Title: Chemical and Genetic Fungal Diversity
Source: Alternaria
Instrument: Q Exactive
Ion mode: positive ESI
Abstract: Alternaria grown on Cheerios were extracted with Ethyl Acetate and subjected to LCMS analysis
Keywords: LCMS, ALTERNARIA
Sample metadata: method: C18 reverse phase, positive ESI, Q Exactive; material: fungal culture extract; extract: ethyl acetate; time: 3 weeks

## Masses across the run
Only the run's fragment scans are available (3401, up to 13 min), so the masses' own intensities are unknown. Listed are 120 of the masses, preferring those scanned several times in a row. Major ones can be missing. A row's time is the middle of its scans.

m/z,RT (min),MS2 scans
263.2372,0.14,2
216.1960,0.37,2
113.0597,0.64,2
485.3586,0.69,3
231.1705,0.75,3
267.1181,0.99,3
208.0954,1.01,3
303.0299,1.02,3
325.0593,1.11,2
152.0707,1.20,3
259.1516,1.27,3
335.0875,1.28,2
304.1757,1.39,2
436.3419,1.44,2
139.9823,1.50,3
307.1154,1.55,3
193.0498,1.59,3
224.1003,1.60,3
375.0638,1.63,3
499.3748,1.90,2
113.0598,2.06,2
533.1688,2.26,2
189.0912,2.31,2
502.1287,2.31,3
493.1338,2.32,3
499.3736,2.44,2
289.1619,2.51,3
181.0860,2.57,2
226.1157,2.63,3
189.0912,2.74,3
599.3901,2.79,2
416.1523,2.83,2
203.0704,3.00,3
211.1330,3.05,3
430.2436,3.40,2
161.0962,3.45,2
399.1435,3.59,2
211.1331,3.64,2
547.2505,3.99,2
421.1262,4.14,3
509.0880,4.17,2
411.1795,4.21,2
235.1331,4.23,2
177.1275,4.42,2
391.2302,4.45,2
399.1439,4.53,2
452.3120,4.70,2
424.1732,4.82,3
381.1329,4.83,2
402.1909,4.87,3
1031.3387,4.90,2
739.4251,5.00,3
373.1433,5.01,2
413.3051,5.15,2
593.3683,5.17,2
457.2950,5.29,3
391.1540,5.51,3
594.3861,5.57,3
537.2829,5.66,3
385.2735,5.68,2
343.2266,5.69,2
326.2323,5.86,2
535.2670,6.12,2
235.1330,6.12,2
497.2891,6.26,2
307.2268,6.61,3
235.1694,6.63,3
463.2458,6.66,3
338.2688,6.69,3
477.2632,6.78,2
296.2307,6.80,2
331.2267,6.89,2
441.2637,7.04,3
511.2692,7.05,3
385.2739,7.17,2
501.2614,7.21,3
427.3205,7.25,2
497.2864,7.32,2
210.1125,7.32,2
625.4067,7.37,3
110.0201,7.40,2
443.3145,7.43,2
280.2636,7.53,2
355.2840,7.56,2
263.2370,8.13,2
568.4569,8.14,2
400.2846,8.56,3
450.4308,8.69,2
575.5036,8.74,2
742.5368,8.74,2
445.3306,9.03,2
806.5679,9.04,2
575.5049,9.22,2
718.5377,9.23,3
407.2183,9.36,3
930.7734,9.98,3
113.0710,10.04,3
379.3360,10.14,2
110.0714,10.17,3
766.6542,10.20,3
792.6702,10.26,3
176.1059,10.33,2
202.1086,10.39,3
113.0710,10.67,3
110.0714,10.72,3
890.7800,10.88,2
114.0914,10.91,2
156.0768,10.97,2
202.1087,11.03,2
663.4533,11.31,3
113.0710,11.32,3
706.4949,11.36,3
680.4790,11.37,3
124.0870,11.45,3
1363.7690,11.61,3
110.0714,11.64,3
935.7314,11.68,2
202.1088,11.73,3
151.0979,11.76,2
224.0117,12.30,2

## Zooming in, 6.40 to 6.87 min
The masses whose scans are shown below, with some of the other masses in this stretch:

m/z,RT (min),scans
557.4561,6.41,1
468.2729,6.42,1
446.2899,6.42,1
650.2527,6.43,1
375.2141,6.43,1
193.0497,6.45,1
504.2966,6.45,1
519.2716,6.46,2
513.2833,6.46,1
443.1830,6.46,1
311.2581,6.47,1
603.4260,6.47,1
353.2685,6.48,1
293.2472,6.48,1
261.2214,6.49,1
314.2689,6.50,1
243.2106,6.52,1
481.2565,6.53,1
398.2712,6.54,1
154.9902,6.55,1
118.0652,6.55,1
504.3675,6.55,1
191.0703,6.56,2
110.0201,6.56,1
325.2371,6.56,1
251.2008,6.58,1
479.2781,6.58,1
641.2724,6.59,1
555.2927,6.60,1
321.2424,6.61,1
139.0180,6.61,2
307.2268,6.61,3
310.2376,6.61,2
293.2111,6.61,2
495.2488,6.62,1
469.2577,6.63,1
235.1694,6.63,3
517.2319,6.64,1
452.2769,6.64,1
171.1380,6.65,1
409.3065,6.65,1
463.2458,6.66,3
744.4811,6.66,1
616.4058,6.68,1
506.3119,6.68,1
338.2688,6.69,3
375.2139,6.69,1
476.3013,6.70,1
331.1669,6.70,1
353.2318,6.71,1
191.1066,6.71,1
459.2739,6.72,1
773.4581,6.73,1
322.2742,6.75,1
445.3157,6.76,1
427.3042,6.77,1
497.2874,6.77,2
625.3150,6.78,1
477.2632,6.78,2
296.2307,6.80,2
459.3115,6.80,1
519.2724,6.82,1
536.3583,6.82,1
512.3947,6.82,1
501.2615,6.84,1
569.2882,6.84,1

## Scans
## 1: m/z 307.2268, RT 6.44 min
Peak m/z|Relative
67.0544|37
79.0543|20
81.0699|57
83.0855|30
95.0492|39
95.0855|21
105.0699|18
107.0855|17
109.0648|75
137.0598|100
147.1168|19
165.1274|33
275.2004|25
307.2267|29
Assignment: Ion formula C19H31O3+; adduct and structure open.
Assigned peaks:
- 67.0544 C5H7+
- 79.0543 C6H7+
- 81.0699 C6H9+
- 83.0855 C6H11+
- 95.0492 C6H7O+
- 95.0855 C7H11+
- 105.0699 C8H9+
- 107.0855 C8H11+
- 109.0648 C7H9O+ (loss of C12H22O2)
- 137.0598 C8H9O2+ (loss of C11H22O)
- 147.1168 C11H15+ (loss of C8H16O3)
- 165.1274 C11H17O+ (loss of C8H14O2)
- 275.2004 C18H27O2+ (loss of CH4O)
- 307.2267 C19H31O3+ (precursor)

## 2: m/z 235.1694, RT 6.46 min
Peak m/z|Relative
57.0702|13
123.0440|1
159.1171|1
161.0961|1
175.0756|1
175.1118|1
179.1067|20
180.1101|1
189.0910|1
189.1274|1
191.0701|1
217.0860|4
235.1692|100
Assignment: Ion C15H23O2+, likely [M+H]+ of C15H22O2; structure open.
Assigned peaks:
- 57.0702 C4H9+ (loss of C11H14O2)
- 123.0440 C7H7O2+ (loss of C8H16)
- 175.1118 C12H15O+ (loss of C3H8O)
- 179.1067 C11H15O2+ (loss of C4H8)
- 235.1692 C15H23O2+ (precursor)
Candidates for C15H22O2 [M+H]+, with the chance of each:
- 3,5-Ditert-butyl-4-hydroxybenzaldehyde, CC(C)(C)c1cc(C=O)cc(C(C)(C)C)c1O, p=38%
- 3,5-Di-tert-butylsalicylaldehyde, CC(C)(C)c1cc(C=O)c(O)c(C(C)(C)C)c1, p=19%
- 3,5-Di-tert-butylbenzoic acid, CC(C)(C)c1cc(C(=O)O)cc(C(C)(C)C)c1, p=4%
- not listed, p=39%

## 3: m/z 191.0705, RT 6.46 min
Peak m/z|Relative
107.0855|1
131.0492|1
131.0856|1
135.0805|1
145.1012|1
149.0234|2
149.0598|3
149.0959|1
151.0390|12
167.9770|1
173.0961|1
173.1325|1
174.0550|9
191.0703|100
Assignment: Probably not a sample metabolite as such: calcium adduct ion, CaC5H15N2O3+.

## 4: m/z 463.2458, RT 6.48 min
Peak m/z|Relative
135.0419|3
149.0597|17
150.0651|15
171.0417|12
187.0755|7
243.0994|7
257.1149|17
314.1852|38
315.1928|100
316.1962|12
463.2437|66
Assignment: Ion formula C27H36NaO5+; adduct and structure open.
Assigned peaks:
- 149.0597 C9H9O2+
- 171.0417 C9H8NaO2+
- 187.0755 C12H11O2+
- 243.0994 C13H16NaO3+
- 257.1149 C14H18NaO3+
- 314.1852 C18H27NaO3+•
- 315.1928 C18H28NaO3+ (loss of C9H8O2)
- 463.2437 C27H36NaO5+ (precursor)

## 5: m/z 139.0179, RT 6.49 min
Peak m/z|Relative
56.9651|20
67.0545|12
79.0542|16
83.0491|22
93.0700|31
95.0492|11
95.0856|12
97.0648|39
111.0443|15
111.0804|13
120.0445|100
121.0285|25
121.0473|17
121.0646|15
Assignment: Probably not a sample metabolite as such: calcium adduct ion, CaC4H7N2O+. A better scan would help confirm this.

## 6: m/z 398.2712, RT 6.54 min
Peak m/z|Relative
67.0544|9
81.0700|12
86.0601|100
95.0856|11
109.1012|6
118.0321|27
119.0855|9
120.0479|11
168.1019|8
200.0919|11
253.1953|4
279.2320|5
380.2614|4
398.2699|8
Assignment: Tentative formulas, best first: C22H40NO3S+, score 0.84. Top candidate: [M+H]+ of C22H39NO3S. If C22H40NO3S+: assigned product ions: 380.2614 C22H38NO2S+, 279.2320 C18H31O2+, 253.1953 C19H25+, 168.1019 C9H14NO2+, 120.0479 C4H10NOS+, 119.0855 C9H11+, 118.0321 C4H8NOS+, 109.1012 C8H13+, 95.0856 C7H11+, 86.0601 C4H8NO+, 81.0700 C6H9+, 67.0544 C5H7+.

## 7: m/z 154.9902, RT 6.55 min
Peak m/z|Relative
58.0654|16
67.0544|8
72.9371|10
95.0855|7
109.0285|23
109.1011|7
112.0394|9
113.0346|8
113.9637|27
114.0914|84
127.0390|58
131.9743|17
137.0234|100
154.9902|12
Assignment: Probably not a sample metabolite as such: iron adduct ion, FeC4H7N2O+. A better scan would help confirm this.

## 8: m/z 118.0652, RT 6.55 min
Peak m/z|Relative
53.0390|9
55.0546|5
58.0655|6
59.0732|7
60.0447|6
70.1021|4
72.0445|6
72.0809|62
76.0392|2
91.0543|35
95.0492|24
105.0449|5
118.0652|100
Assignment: Ion formula probably C8H8N+.

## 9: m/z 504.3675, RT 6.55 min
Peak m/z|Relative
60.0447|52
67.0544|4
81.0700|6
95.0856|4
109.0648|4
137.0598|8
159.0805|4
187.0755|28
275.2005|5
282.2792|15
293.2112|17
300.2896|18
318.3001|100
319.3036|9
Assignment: Ion formula probably C30H50NO5+.
Assigned peaks:
- 60.0447 C2H6NO+
- 81.0700 C6H9+
- 95.0856 C7H11+
- 109.0648 C7H9O+
- 137.0598 C8H9O2+
- 187.0755 C12H11O2+
- 275.2005 C18H27O2+
- 282.2792 C18H36NO+
- 293.2112 C18H29O3+
- 300.2896 C18H38NO2+
- 318.3001 C18H40NO3+ (loss of C12H10O2)

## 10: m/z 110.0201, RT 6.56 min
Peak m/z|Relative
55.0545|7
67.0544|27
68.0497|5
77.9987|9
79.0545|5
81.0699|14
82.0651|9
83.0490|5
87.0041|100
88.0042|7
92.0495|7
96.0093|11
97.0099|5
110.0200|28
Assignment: Likely inorganic or metal-containing ion. A better scan would help confirm this.

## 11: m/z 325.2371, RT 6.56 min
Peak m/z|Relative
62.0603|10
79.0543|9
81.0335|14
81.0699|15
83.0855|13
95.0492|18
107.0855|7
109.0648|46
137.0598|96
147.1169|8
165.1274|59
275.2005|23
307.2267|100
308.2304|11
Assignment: Ion formula C19H33O4+; adduct and structure open.
Assigned peaks:
- 79.0543 C6H7+
- 81.0335 C5H5O+
- 81.0699 C6H9+
- 83.0855 C6H11+
- 95.0492 C6H7O+
- 107.0855 C8H11+
- 109.0648 C7H9O+
- 137.0598 C8H9O2+ (loss of C11H24O2)
- 147.1169 C11H15+ (loss of C8H18O4)
- 165.1274 C11H17O+ (loss of C8H16O3)
- 275.2005 C18H27O2+
- 307.2267 C19H31O3+ (loss of H2O)

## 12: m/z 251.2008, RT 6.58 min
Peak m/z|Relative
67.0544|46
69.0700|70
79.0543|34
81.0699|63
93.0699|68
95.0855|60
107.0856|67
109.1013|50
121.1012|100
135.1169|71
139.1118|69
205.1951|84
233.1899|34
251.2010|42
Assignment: Ion formula C16H27O2+; adduct and structure open.
Assigned peaks:
- 67.0544 C5H7+ (loss of C11H20O2)
- 69.0700 C5H9+ (loss of C11H18O2)
- 79.0543 C6H7+ (loss of C10H20O2)
- 81.0699 C6H9+ (loss of C10H18O2)
- 93.0699 C7H9+ (loss of C9H18O2)
- 95.0855 C7H11+ (loss of C9H16O2)
- 107.0856 C8H11+ (loss of C8H16O2)
- 109.1013 C8H13+ (loss of C8H14O2)
- 121.1012 C9H13+ (loss of C7H14O2)
- 135.1169 C10H15+ (loss of C6H12O2)
- 139.1118 C9H15O+ (loss of C7H12O)
- 205.1951 C15H25+ (loss of CH2O2)
- 233.1899 C16H25O+ (loss of H2O)
- 251.2010 C16H27O2+ (precursor)

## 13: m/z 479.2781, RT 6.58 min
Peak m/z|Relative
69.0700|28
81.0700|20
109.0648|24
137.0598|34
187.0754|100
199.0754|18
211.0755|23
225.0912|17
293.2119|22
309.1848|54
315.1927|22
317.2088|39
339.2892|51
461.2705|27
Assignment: Ion formula probably C30H39O5+.
Assigned peaks:
- 69.0700 C5H9+
- 81.0700 C6H9+
- 109.0648 C7H9O+
- 137.0598 C8H9O2+
- 187.0754 C12H11O2+
- 199.0754 C13H11O2+
- 211.0755 C14H11O2+
- 225.0912 C15H13O2+
- 293.2119 C18H29O3+ (loss of C12H10O2)
- 309.1848 C21H25O2+ (loss of C9H14O3)

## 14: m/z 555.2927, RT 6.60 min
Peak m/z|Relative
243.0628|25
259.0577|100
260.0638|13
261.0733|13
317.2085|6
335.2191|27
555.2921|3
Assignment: Ion formula probably C30H44NaO8+.
Assigned peaks:
- 243.0628 C12H12NaO4+
- 259.0577 C12H12NaO5+
- 261.0733 C12H14NaO5+
- 317.2085 C18H30NaO3+
- 335.2191 C18H32NaO4+
- 555.2921 C30H44NaO8+ (precursor)

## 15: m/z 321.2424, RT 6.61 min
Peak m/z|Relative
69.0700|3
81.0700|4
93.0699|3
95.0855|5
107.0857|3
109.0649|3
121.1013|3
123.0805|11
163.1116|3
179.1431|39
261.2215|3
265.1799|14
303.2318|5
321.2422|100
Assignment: A weak lead: FA 20:4;O, C20H32O3, [M+H]+.
Assigned peaks:
- 69.0700 C5H9+
- 81.0700 C6H9+
- 93.0699 C7H9+
- 95.0855 C7H11+
- 107.0857 C8H11+
- 109.0649 C7H9O+
- 121.1013 C9H13+
- 123.0805 C8H11O+ (loss of C12H22O2)
- 163.1116 C11H15O+ (loss of C9H18O2)
- 179.1431 C12H19O+ (loss of C8H14O2)
- 261.2215 C18H29O+ (loss of C2H4O2)
- 265.1799 C16H25O3+ (loss of C4H8)
- 303.2318 C20H31O2+ (loss of H2O)
- 321.2422 C20H33O3+ (precursor)

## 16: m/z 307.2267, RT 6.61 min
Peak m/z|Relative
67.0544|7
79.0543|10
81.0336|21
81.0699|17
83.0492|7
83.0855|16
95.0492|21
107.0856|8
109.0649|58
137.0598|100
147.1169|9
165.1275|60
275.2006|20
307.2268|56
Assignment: Ion formula C19H31O3+; adduct and structure open.
Assigned peaks:
- 67.0544 C5H7+
- 79.0543 C6H7+
- 81.0336 C5H5O+
- 81.0699 C6H9+
- 83.0492 C5H7O+
- 83.0855 C6H11+
- 95.0492 C6H7O+
- 107.0856 C8H11+
- 109.0649 C7H9O+ (loss of C12H22O2)
- 137.0598 C8H9O2+ (loss of C11H22O)
- 147.1169 C11H15+ (loss of C8H16O3)
- 165.1275 C11H17O+ (loss of C8H14O2)
- 275.2006 C18H27O2+ (loss of CH4O)
- 307.2268 C19H31O3+ (precursor)

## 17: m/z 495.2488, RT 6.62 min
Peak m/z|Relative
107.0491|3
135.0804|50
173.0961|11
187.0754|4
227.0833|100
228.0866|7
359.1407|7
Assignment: Ion C27H40ClO6+, likely [M+H]+ of C27H39ClO6; structure open. Class: Benzene and substituted derivatives.
Assigned peaks:
- 135.0804 C9H11O+
- 173.0961 C12H13O+
- 227.0833 C12H16ClO2+
Candidates for C27H39ClO6 [M+H]+, with the chance of each:
- CCCCOCCOCC(O)COc1ccc(C(C)(C)c2ccc(OCC(O)CCl)cc2)cc1 (in silico), p=22%
- not listed, p=78%

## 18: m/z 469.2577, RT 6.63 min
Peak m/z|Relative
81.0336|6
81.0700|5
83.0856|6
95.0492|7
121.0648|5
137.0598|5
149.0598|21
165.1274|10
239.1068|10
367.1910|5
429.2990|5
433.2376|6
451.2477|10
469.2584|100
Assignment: Ion formula probably C28H37O6+.
Assigned peaks:
- 81.0336 C5H5O+
- 81.0700 C6H9+
- 83.0856 C6H11+
- 95.0492 C6H7O+
- 121.0648 C8H9O+
- 137.0598 C8H9O2+
- 149.0598 C9H9O2+
- 165.1274 C11H17O+
- 239.1068 C16H15O2+
- 367.1910 C23H27O4+ (loss of C5H10O2)
- 433.2376 C28H33O4+ (loss of 2 H2O)
- 451.2477 C28H35O5+ (loss of H2O)
- 469.2584 C28H37O6+ (precursor)

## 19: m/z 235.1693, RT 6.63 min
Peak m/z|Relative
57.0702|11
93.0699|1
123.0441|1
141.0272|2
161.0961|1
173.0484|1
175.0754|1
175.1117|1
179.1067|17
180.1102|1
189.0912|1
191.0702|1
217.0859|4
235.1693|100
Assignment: Ion C15H23O2+, likely [M+H]+ of C15H22O2; structure open.
Assigned peaks:
- 57.0702 C4H9+ (loss of C11H14O2)
- 93.0699 C7H9+ (loss of C8H14O2)
- 161.0961 C11H13O+ (loss of C4H10O)
- 175.1117 C12H15O+ (loss of C3H8O)
- 179.1067 C11H15O2+ (loss of C4H8)
- 235.1693 C15H23O2+ (precursor)
Candidates for C15H22O2 [M+H]+, with the chance of each:
- 3,5-Ditert-butyl-4-hydroxybenzaldehyde, CC(C)(C)c1cc(C=O)cc(C(C)(C)C)c1O, p=38%
- 3,5-Di-tert-butylsalicylaldehyde, CC(C)(C)c1cc(C=O)c(O)c(C(C)(C)C)c1, p=19%
- 3,5-Di-tert-butylbenzoic acid, CC(C)(C)c1cc(C(=O)O)cc(C(C)(C)C)c1, p=4%
- not listed, p=39%

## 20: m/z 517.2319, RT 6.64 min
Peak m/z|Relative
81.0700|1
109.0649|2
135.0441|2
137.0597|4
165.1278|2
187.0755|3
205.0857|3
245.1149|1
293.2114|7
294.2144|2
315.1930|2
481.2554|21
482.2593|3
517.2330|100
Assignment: Comes out with scan 17, and together they fit one molecule, C27H39ClO6, as [M+H]+ there and [M+Na]+ here. That would make the ion C27H39ClNaO6+.
Assigned peaks:
- 81.0700 C6H9+
- 109.0649 C7H9O+
- 135.0441 C8H7O2+
- 137.0597 C8H9O2+
- 165.1278 C11H17O+
- 187.0755 C12H11O2+
- 205.0857 C12H13O3+
- 245.1149 C13H18NaO3+
- 293.2114 C18H29O3+
- 315.1930 C18H28NaO3+
- 481.2554 C27H38NaO6+ (loss of HCl)
- 517.2330 C27H39ClNaO6+ (precursor)

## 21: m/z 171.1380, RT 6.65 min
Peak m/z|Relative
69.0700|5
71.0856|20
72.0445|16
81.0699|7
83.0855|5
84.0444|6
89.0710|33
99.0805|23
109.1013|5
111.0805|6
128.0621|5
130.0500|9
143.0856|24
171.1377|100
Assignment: Ion C10H19O2+, likely [M+H]+ of C10H18O2; structure open.

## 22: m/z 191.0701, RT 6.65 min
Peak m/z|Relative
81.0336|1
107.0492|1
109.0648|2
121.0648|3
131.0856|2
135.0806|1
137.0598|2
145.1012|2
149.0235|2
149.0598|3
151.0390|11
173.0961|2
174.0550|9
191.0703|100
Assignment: Ion formula probably C11H11O3+.
Assigned peaks:
- 81.0336 C5H5O+ (loss of C6H6O2)
- 107.0492 C7H7O+ (loss of C4H4O2)
- 109.0648 C7H9O+ (loss of C4H2O2)
- 121.0648 C8H9O+ (loss of C3H2O2)
- 135.0806 C9H11O+ (loss of C2O2)
- 137.0598 C8H9O2+ (loss of C3H2O)
- 149.0235 C8H5O3+ (loss of C3H6)
- 149.0598 C9H9O2+ (loss of C2H2O)
- 151.0390 C8H7O3+ (loss of C3H4)
- 191.0703 C11H11O3+ (precursor)

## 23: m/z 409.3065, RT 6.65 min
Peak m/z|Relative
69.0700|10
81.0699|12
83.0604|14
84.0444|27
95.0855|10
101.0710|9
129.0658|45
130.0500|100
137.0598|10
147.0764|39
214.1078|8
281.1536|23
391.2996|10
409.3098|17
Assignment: A weak lead: FA 18:2 amide of glutamine, C23H40N2O4, [M+H]+.
Assigned peaks:
- 69.0700 C5H9+
- 81.0699 C6H9+
- 83.0604 C4H7N2+
- 84.0444 C4H6NO+
- 95.0855 C7H11+
- 101.0710 C4H9N2O+
- 129.0658 C5H9N2O2+
- 130.0500 C5H8NO3+
- 137.0598 C8H9O2+
- 147.0764 C5H11N2O3+
- 214.1078 C10H16NO4+ (loss of C13H25N)
- 409.3098 C23H41N2O4+ (precursor)

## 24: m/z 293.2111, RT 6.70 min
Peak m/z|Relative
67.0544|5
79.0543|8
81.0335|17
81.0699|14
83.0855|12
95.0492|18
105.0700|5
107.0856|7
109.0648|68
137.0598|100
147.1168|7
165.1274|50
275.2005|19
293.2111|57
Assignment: Ion formula C18H29O3+; adduct and structure open.
Assigned peaks:
- 67.0544 C5H7+
- 79.0543 C6H7+
- 81.0335 C5H5O+
- 81.0699 C6H9+
- 83.0855 C6H11+
- 95.0492 C6H7O+ (loss of C12H22O2)
- 105.0700 C8H9+ (loss of C10H20O3)
- 107.0856 C8H11+ (loss of C10H18O3)
- 109.0648 C7H9O+ (loss of C11H20O2)
- 137.0598 C8H9O2+ (loss of C10H20O)
- 147.1168 C11H15+ (loss of C7H14O3)
- 165.1274 C11H17O+ (loss of C7H12O2)
- 275.2005 C18H27O2+ (loss of H2O)
- 293.2111 C18H29O3+ (precursor)

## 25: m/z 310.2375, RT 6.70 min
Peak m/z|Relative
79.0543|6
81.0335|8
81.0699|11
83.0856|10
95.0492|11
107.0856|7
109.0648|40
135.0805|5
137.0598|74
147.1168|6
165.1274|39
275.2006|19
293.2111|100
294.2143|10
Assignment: Ion formula C18H32NO3+; adduct and structure open.
Assigned peaks:
- 79.0543 C6H7+
- 81.0335 C5H5O+
- 81.0699 C6H9+
- 83.0856 C6H11+
- 95.0492 C6H7O+
- 107.0856 C8H11+
- 109.0648 C7H9O+
- 135.0805 C9H11O+ (loss of C9H21NO2)
- 137.0598 C8H9O2+ (loss of C10H23NO)
- 147.1168 C11H15+ (loss of C7H17NO3)
- 165.1274 C11H17O+ (loss of C7H15NO2)
- 275.2006 C18H27O2+ (loss of H2O + NH3)
- 293.2111 C18H29O3+ (loss of NH3)

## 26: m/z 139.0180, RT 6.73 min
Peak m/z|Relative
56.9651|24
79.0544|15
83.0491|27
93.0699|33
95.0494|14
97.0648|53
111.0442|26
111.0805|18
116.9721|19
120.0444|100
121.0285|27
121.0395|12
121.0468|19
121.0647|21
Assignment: Probably not a sample metabolite as such: calcium adduct ion, CaC4H7N2O+. A better scan would help confirm this.

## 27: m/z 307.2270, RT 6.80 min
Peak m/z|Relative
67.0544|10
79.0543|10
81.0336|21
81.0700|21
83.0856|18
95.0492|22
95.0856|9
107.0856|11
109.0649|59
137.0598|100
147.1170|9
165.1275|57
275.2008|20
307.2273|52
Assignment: Ion formula C19H31O3+; adduct and structure open.
Assigned peaks:
- 67.0544 C5H7+
- 79.0543 C6H7+
- 81.0336 C5H5O+
- 81.0700 C6H9+
- 83.0856 C6H11+
- 95.0492 C6H7O+
- 95.0856 C7H11+
- 107.0856 C8H11+
- 109.0649 C7H9O+ (loss of C12H22O2)
- 137.0598 C8H9O2+ (loss of C11H22O)
- 147.1170 C11H15+ (loss of C8H16O3)
- 165.1275 C11H17O+ (loss of C8H14O2)
- 275.2008 C18H27O2+ (loss of CH4O)
- 307.2273 C19H31O3+ (precursor)

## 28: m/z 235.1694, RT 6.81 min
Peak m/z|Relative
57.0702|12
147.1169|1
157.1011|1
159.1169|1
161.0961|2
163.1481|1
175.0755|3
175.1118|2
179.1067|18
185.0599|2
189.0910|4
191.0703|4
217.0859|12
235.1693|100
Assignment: Ion C15H23O2+, likely [M+H]+ of C15H22O2; structure open.
Assigned peaks:
- 57.0702 C4H9+ (loss of C11H14O2)
- 147.1169 C11H15+ (loss of C4H8O2)
- 157.1011 C12H13+
- 159.1169 C12H15+ (loss of C3H8O2)
- 161.0961 C11H13O+ (loss of C4H10O)
- 163.1481 C12H19+ (loss of C3H4O2)
- 175.1118 C12H15O+ (loss of C3H8O)
- 179.1067 C11H15O2+ (loss of C4H8)
- 235.1693 C15H23O2+ (precursor)
Candidates for C15H22O2 [M+H]+, with the chance of each:
- 3,5-Ditert-butyl-4-hydroxybenzaldehyde, CC(C)(C)c1cc(C=O)cc(C(C)(C)C)c1O, p=38%
- 3,5-Di-tert-butylsalicylaldehyde, CC(C)(C)c1cc(C=O)c(O)c(C(C)(C)C)c1, p=19%
- 3,5-Di-tert-butylbenzoic acid, CC(C)(C)c1cc(C(=O)O)cc(C(C)(C)C)c1, p=4%
- not listed, p=39%

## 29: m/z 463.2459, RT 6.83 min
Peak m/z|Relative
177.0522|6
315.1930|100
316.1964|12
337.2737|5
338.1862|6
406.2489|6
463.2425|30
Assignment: Ion formula C27H36NaO5+; adduct and structure open.
Assigned peaks:
- 177.0522 C8H10NaO3+
- 315.1930 C18H28NaO3+ (loss of C9H8O2)
- 463.2425 C27H36NaO5+ (precursor)

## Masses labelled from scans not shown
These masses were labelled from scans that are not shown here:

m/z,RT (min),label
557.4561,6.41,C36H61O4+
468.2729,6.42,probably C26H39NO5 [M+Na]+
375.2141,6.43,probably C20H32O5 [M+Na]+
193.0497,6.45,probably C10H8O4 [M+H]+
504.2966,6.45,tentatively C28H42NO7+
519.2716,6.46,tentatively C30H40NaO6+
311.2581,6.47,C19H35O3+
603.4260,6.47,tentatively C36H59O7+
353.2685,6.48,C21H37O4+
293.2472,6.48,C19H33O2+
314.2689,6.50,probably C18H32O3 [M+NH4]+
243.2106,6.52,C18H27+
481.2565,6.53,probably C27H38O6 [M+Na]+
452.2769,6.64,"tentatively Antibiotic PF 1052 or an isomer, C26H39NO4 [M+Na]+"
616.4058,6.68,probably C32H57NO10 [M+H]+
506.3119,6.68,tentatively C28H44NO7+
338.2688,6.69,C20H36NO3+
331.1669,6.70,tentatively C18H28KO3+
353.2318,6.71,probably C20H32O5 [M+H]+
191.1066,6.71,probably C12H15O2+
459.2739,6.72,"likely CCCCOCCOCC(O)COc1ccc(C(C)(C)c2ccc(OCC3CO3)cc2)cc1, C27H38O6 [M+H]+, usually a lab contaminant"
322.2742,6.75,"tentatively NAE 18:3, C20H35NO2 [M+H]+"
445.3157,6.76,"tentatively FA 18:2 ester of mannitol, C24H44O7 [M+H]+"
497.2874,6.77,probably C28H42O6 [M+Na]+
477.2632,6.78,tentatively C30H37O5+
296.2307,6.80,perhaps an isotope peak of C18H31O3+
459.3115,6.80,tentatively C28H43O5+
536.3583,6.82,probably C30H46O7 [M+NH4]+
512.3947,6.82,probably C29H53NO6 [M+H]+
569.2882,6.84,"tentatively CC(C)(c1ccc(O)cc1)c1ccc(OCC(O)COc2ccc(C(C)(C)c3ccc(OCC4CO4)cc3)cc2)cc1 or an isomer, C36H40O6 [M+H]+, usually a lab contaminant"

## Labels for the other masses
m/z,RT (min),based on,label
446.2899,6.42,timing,probably [M+H]+ of the molecule that gives 468.2729 (C26H39NO5)
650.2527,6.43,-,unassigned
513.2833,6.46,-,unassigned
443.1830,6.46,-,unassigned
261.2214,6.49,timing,probably [M+H-2H2O]+ of the molecule that gives 314.2689 (C18H32O3)
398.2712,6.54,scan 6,unassigned
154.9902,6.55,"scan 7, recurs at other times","probably an iron adduct ion (perhaps background, or a peak's tail)"
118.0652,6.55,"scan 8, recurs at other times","tentatively C8H8N+ (perhaps background, or a peak's tail)"
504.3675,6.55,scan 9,tentatively C30H50NO5+
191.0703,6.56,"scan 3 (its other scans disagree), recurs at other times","probably a calcium adduct ion (perhaps background, or a peak's tail)"
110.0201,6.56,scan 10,probably an inorganic or metal-containing ion
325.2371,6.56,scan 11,C19H33O4+
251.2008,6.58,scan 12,C16H27O2+
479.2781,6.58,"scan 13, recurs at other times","tentatively C30H39O5+ (perhaps background, or a peak's tail)"
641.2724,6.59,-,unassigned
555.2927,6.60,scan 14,tentatively C30H44NaO8+
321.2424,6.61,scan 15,"tentatively FA 20:4;O, C20H32O3 [M+H]+"
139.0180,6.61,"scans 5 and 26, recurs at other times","probably a calcium adduct ion (perhaps background, or a peak's tail)"
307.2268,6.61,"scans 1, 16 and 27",C19H31O3+
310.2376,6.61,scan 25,C18H32NO3+
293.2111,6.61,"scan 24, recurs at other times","C18H29O3+ (perhaps background, or a peak's tail)"
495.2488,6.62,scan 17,probably C27H39ClO6 [M+H]+
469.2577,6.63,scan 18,tentatively C28H37O6+
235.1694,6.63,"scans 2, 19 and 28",probably C15H22O2 [M+H]+
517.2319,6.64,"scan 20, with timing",probably [M+Na]+ of the molecule that gives 495.2488 (C27H39ClO6)
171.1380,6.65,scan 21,probably C10H18O2 [M+H]+
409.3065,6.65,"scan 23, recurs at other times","tentatively FA 18:2 amide of glutamine, C23H40N2O4 [M+H]+ (perhaps background, or a peak's tail)"
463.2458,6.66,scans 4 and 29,C27H36NaO5+
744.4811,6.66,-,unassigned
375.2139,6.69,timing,probably [M+Na]+ of the molecule that gives 353.2318 (C20H32O5)
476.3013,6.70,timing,"probably [M+NH4]+ of the molecule that gives 459.2739 (C27H38O6), usually a lab contaminant"
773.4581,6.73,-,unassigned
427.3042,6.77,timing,probably [M+H-H2O]+ of the molecule that gives 445.3157 (tentatively FA 18:2 ester of mannitol)
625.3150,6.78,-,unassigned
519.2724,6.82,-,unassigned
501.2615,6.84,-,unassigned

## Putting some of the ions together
- At 6.42 min, 2 masses probably come from one molecule, C26H39NO5: 468.2729 [M+Na]+ and 446.2899 [M+H]+.
- At 6.50 min, 2 masses probably come from one molecule, C18H32O3: 314.2689 [M+NH4]+ and 261.2214 [M+H-2H2O]+.
- At 6.62 min, 2 masses probably come from one molecule, C27H39ClO6: 495.2488 [M+H]+ and 517.2319 [M+Na]+.
- At 6.71 min, 2 masses probably come from one molecule, C20H32O5: 353.2318 [M+H]+ and 375.2139 [M+Na]+.
- At 6.72 min, 2 masses probably come from one molecule, likely CCCCOCCOCC(O)COc1ccc(C(C)(C)c2ccc(OCC3CO3)cc2)cc1 (C27H38O6), usually a lab contaminant: 459.2739 [M+H]+ and 476.3013 [M+NH4]+.
- At 6.76 min, 2 masses probably come from one molecule, tentatively FA 18:2 ester of mannitol (C24H44O7): 445.3157 [M+H]+ and 427.3042 [M+H-H2O]+.